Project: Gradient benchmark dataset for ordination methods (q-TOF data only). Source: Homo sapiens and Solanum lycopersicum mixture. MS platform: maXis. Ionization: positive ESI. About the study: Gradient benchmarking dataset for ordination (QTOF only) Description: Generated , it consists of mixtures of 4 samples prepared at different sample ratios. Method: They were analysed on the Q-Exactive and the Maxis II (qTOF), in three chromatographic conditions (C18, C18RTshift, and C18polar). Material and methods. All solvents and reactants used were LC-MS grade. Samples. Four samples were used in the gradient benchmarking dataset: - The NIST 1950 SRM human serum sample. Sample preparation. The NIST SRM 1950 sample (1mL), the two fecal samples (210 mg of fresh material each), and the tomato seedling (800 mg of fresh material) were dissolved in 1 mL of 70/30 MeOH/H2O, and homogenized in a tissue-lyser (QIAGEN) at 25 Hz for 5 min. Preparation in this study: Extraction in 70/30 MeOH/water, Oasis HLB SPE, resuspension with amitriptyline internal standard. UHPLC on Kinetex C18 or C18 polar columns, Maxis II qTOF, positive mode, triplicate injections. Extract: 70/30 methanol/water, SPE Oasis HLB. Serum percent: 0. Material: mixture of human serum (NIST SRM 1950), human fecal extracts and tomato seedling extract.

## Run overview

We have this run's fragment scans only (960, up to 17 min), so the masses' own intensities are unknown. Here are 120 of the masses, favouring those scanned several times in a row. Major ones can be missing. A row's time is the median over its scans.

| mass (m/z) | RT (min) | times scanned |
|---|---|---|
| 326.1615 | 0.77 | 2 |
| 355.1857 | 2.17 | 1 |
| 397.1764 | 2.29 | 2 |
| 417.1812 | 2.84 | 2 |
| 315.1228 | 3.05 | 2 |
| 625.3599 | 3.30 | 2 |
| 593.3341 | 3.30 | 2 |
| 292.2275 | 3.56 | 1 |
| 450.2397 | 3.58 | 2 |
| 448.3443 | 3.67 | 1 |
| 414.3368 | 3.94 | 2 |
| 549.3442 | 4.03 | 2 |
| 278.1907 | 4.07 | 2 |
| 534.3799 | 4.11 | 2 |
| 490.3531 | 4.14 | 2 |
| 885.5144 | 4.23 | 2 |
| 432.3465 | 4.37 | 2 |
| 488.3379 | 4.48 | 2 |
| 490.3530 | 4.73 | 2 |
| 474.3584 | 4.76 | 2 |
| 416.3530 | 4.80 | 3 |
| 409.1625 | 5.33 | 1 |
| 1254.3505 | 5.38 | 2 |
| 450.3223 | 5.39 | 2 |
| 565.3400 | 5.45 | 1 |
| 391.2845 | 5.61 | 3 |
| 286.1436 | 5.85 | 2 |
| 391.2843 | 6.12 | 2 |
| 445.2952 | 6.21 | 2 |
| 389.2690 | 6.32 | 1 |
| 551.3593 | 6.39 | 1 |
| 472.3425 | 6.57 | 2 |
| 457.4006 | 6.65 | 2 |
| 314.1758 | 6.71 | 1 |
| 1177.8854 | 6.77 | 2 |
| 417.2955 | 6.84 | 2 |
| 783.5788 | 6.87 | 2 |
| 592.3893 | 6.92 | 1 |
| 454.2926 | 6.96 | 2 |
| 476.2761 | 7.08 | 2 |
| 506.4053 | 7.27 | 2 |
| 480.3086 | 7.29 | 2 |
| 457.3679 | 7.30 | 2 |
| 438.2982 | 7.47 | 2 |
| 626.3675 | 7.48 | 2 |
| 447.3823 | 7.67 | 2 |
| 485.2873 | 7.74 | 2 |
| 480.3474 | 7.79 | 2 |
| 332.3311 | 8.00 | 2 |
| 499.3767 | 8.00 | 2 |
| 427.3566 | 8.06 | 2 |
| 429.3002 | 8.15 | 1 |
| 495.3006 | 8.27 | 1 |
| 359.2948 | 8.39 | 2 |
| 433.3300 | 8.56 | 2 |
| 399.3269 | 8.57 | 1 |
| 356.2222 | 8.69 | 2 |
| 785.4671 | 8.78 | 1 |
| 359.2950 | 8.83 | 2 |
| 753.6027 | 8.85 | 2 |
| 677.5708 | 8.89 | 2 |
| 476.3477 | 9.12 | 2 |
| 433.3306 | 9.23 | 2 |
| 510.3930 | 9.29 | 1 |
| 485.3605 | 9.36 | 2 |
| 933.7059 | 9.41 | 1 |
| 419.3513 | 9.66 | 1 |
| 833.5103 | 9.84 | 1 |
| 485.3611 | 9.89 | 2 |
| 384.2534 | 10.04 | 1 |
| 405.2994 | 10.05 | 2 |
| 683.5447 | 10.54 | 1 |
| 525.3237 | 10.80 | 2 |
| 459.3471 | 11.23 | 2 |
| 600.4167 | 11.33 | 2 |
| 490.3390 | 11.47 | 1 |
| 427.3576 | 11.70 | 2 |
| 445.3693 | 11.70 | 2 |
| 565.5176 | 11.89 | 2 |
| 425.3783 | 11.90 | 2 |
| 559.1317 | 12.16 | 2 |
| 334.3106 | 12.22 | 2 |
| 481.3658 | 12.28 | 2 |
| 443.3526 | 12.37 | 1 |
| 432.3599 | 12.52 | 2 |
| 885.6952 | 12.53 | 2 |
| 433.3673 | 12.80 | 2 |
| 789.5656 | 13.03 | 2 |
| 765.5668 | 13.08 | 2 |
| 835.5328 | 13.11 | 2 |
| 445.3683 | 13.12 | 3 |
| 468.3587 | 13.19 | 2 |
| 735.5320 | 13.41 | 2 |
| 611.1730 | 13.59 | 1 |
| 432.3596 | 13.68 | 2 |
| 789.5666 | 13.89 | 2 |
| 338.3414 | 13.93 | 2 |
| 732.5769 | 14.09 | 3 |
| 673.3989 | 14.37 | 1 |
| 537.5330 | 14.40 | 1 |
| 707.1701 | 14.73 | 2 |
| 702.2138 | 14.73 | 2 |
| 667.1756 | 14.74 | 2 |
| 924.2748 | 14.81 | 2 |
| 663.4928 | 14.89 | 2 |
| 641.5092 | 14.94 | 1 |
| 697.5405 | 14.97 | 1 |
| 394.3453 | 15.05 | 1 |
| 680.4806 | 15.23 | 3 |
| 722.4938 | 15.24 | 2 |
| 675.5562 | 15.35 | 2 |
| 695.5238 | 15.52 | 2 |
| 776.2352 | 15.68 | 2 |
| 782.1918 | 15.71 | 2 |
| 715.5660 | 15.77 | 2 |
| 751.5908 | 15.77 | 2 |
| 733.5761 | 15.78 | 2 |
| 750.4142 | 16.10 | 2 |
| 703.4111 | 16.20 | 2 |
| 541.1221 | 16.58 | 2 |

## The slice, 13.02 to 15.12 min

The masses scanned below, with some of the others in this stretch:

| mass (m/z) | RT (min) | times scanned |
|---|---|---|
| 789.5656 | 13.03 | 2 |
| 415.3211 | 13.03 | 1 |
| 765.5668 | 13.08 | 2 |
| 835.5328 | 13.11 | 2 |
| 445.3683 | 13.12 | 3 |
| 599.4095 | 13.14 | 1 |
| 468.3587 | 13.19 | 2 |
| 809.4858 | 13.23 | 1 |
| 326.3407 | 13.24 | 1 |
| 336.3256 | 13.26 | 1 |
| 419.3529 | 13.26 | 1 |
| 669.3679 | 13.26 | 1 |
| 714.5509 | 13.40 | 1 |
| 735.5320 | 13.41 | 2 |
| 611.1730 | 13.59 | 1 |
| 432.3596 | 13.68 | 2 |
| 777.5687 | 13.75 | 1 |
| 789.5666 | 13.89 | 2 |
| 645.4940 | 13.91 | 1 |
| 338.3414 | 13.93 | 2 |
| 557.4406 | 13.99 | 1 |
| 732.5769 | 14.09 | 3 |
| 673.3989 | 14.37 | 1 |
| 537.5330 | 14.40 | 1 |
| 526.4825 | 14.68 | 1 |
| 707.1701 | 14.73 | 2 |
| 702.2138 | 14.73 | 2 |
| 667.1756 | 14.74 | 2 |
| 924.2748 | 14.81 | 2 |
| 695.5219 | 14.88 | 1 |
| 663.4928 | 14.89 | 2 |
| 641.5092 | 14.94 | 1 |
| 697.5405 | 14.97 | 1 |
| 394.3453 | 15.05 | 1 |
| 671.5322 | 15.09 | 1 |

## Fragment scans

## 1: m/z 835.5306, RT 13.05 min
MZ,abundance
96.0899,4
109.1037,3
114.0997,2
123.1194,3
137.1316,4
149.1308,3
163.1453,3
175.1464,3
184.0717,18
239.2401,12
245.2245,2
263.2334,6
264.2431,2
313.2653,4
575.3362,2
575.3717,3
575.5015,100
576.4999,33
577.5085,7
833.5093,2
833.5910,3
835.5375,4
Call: A weak lead: PI 34:2, C43H79O13P, [M+H]+.
Peak assignments: 835.5375 C43H80O13P+ precursor; 575.5015 C37H67O4+; 137.1316 C10H17+

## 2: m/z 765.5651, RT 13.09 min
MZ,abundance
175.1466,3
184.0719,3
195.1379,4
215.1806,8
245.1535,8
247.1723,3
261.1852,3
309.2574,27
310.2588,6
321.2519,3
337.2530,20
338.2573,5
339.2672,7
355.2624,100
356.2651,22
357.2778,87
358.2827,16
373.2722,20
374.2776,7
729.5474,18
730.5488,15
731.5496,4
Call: Best ion formula, uncertain: C48H77O7+.
Peak assignments: 730.5488 C48H74O5+•; 373.2722 C24H37O3+; 357.2778 C24H37O2+; 355.2624 C24H35O2+; 339.2672 C24H35O+; 337.2530 C24H33O+; 309.2574 C23H33+; 245.1535 C16H21O2+
Possible structures for C48H76O7 [M+H]+ (probability): CC(CCC(=O)OC1CCC2(C)C(CCC3C2CC(O)C2(C)C(C(C)CCC(=O)O)CCC32)C1)C1CCC2C3CCC4CC(O)CCC4(C)C3CC(=O)C12C (20%); something else (80%)

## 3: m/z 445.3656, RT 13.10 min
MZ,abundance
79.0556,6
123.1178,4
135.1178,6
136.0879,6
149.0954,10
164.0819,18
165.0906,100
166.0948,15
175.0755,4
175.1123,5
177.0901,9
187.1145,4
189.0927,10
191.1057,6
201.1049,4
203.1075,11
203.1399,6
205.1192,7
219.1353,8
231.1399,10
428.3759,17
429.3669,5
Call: Best ion formula, uncertain: C29H49O3+. This scan alone may not settle the call.
Peak assignments: 191.1057 C12H15O2+; 177.0901 C11H13O2+; 175.0755 C11H11O2+; 165.0906 C10H13O2+; 164.0819 C10H12O2+•; 149.0954 C10H13O+
Possible structures for C29H48O3 [M+H]+ (probability): Cc1c(C)c2c(c(C)c1O)CC(=O)C(C)(CCCC(C)CCCC(C)CCCC(C)C)O2 (10%); Cc1c(C)c2c(c(C)c1O)CCC(C)(CCCC(C)CCCC(C)CCCC1(C)CO1)O2 (in silico) (4%); something else (86%)

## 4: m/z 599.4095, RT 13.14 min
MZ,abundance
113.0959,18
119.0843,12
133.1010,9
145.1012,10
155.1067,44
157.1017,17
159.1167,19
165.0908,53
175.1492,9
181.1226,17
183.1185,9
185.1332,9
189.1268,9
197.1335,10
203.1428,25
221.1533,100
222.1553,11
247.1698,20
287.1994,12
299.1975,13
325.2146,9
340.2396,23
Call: Best ion formula, uncertain: C40H55O4+. Likely class: Prenol lipids.
Peak assignments: 340.2396 C23H32O2+•; 325.2146 C22H29O2+; 287.1994 C19H27O2+; 221.1533 C14H21O2+; 203.1428 C14H19O+; 189.1268 C13H17O+; 181.1226 C11H17O2+; 165.0908 C10H13O2+; 159.1167 C12H15+; 157.1017 C12H13+; 155.1067 C9H15O2+; 145.1012 C11H13+; 133.1010 C10H13+; 119.0843 C9H11+; 113.0959 C7H13O+

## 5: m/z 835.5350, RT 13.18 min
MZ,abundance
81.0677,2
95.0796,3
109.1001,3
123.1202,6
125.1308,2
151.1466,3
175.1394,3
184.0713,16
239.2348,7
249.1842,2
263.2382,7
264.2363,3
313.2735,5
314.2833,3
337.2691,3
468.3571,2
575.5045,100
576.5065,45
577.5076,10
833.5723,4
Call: Best ion formula, uncertain: C43H80O13P+. This scan alone may not settle the call.

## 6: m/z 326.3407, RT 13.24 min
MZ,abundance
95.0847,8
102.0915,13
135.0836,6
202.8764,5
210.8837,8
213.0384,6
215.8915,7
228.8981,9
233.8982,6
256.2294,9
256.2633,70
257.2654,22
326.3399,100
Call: Fragments with one fitting formula: 102.0915 C5H12NO+, 95.0847 C7H11+.

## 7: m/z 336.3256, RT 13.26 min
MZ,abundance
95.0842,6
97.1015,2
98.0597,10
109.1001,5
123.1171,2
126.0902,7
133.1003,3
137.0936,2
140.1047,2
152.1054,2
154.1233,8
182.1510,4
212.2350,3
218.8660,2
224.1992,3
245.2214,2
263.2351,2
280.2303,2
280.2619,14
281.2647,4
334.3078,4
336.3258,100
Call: Best ion formula, uncertain: C22H42NO+. This scan alone may not settle the call.

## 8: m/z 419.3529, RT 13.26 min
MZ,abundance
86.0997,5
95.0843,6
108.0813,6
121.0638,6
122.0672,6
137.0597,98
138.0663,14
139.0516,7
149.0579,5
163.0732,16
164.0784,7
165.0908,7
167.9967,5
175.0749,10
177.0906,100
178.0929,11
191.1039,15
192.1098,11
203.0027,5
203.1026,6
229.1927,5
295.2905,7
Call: Formula candidates: C27H47O3+ 0.68. Assuming C27H47O3+: assigned product ions: 177.0906 C11H13O2+, 175.0749 C11H11O2+, 165.0908 C10H13O2+, 137.0597 C8H9O2+, 121.0638 C8H9O+, 95.0843 C7H11+.

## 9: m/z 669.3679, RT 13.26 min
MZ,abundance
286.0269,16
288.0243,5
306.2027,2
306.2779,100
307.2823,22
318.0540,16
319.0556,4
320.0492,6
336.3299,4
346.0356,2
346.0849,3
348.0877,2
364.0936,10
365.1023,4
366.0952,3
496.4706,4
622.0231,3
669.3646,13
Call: Best ion formula, uncertain: C38H54ClN2O6+.
Peak assignments: 669.3646 C38H54ClN2O6+ precursor; 364.0936 C18H19ClNO5+; 306.2779 C20H36NO+
Possible structures for C38H53ClN2O6 [M+H]+ (probability): CCCCCC=CCC=CCCCCCCCC(=O)NCCOCc1nc(C)c(C(=O)OC)c(-c2ccccc2Cl)c1C(=O)OCC (in silico) (18%); something else (82%)

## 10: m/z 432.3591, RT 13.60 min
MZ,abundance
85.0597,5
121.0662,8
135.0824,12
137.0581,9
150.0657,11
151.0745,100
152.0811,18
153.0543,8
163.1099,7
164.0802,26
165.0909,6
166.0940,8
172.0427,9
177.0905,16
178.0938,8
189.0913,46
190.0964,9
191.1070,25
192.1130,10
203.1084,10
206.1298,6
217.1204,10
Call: Fragments with one fitting formula: 165.0909 C10H13O2+, 153.0543 C8H9O3+, 152.0811 C7H10N3O+.

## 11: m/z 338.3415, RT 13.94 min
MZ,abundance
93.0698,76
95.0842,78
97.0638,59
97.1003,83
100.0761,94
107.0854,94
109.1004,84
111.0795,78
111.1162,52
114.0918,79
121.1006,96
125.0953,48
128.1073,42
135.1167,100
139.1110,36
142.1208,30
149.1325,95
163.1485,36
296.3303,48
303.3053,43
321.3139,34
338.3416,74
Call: Ion C22H44NO+, likely [M+H]+ of C22H43NO; structure open.
Peak assignments: 338.3416 C22H44NO+ precursor; 321.3139 C22H41O+ (NH3 lost); 296.3303 C20H42N+ (C2H2O lost); 163.1485 C12H19+; 149.1325 C11H17+; 139.1110 C9H15O+; 135.1167 C10H15+; 128.1073 C7H14NO+; 125.0953 C8H13O+; 121.1006 C9H13+; 114.0918 C6H12NO+; 111.1162 C8H15+; 111.0795 C7H11O+; 109.1004 C8H13+; 107.0854 C8H11+; 100.0761 C5H10NO+; 97.1003 C7H13+; 97.0638 C6H9O+; 93.0698 C7H9+

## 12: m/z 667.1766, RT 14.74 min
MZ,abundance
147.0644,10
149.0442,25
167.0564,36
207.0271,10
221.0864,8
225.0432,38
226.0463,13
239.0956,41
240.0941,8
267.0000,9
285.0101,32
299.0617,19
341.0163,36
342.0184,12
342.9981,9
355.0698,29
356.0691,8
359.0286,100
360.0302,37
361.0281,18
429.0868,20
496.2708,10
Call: Likely siloxane background ion.

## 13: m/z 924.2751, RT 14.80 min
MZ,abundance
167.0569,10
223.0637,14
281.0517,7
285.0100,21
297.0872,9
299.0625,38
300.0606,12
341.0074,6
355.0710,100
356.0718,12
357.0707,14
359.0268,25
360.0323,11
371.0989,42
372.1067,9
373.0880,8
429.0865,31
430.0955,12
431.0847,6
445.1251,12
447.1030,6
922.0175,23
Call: Likely siloxane background ion.

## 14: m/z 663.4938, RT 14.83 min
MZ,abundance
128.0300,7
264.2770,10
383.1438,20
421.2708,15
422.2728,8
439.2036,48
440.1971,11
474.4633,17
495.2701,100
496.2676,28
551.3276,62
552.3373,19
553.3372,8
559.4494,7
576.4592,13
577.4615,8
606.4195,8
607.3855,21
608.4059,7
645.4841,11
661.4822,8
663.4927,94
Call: Best ion formula, uncertain: C36H68N2NaO7+. This scan alone may not settle the call. Much of the strong signal is not assigned to this ion.

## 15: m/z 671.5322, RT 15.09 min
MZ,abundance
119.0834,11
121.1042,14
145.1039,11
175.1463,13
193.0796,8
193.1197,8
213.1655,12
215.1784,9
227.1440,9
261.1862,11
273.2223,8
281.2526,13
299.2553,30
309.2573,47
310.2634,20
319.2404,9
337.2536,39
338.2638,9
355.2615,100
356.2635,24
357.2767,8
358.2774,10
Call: Not annotated.

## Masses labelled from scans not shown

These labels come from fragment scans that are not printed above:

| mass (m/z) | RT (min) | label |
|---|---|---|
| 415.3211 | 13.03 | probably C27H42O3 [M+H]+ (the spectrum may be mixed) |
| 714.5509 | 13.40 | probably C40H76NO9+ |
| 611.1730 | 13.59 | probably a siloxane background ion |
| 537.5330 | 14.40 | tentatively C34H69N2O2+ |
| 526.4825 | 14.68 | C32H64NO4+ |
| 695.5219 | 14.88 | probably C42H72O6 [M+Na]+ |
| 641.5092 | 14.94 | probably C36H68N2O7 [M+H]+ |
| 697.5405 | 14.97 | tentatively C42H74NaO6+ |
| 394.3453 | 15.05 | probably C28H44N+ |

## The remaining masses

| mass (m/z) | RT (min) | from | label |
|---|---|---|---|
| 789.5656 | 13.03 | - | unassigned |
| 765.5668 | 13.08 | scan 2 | tentatively C48H77O7+ |
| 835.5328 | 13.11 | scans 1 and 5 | tentatively PI 34:2, C43H79O13P [M+H]+ |
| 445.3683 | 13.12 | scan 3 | tentatively C29H49O3+ |
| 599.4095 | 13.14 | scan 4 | tentatively C40H55O4+ |
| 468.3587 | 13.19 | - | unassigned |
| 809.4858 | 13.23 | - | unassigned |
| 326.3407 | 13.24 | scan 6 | unassigned |
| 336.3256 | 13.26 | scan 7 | tentatively C22H42NO+ |
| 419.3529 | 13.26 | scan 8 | unassigned |
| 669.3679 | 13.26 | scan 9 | tentatively C38H54ClN2O6+ |
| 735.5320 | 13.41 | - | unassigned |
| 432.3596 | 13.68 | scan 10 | unassigned |
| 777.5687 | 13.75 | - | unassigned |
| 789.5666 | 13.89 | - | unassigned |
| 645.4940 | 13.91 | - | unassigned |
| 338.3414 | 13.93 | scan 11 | probably C22H43NO [M+H]+ |
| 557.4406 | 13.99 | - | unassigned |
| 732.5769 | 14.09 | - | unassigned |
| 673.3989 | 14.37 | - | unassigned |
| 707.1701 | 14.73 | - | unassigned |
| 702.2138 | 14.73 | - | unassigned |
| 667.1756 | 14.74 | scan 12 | probably a siloxane background ion |
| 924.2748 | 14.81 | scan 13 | probably a siloxane background ion |
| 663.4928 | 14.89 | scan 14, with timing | probably [M+Na]+ of the molecule that gives 641.5092 (C36H68N2O7) |
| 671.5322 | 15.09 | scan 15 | unassigned |

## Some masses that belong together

- At 14.94 min, 2 masses probably come from one molecule, C36H68N2O7: 641.5092 [M+H]+ and 663.4928 [M+Na]+.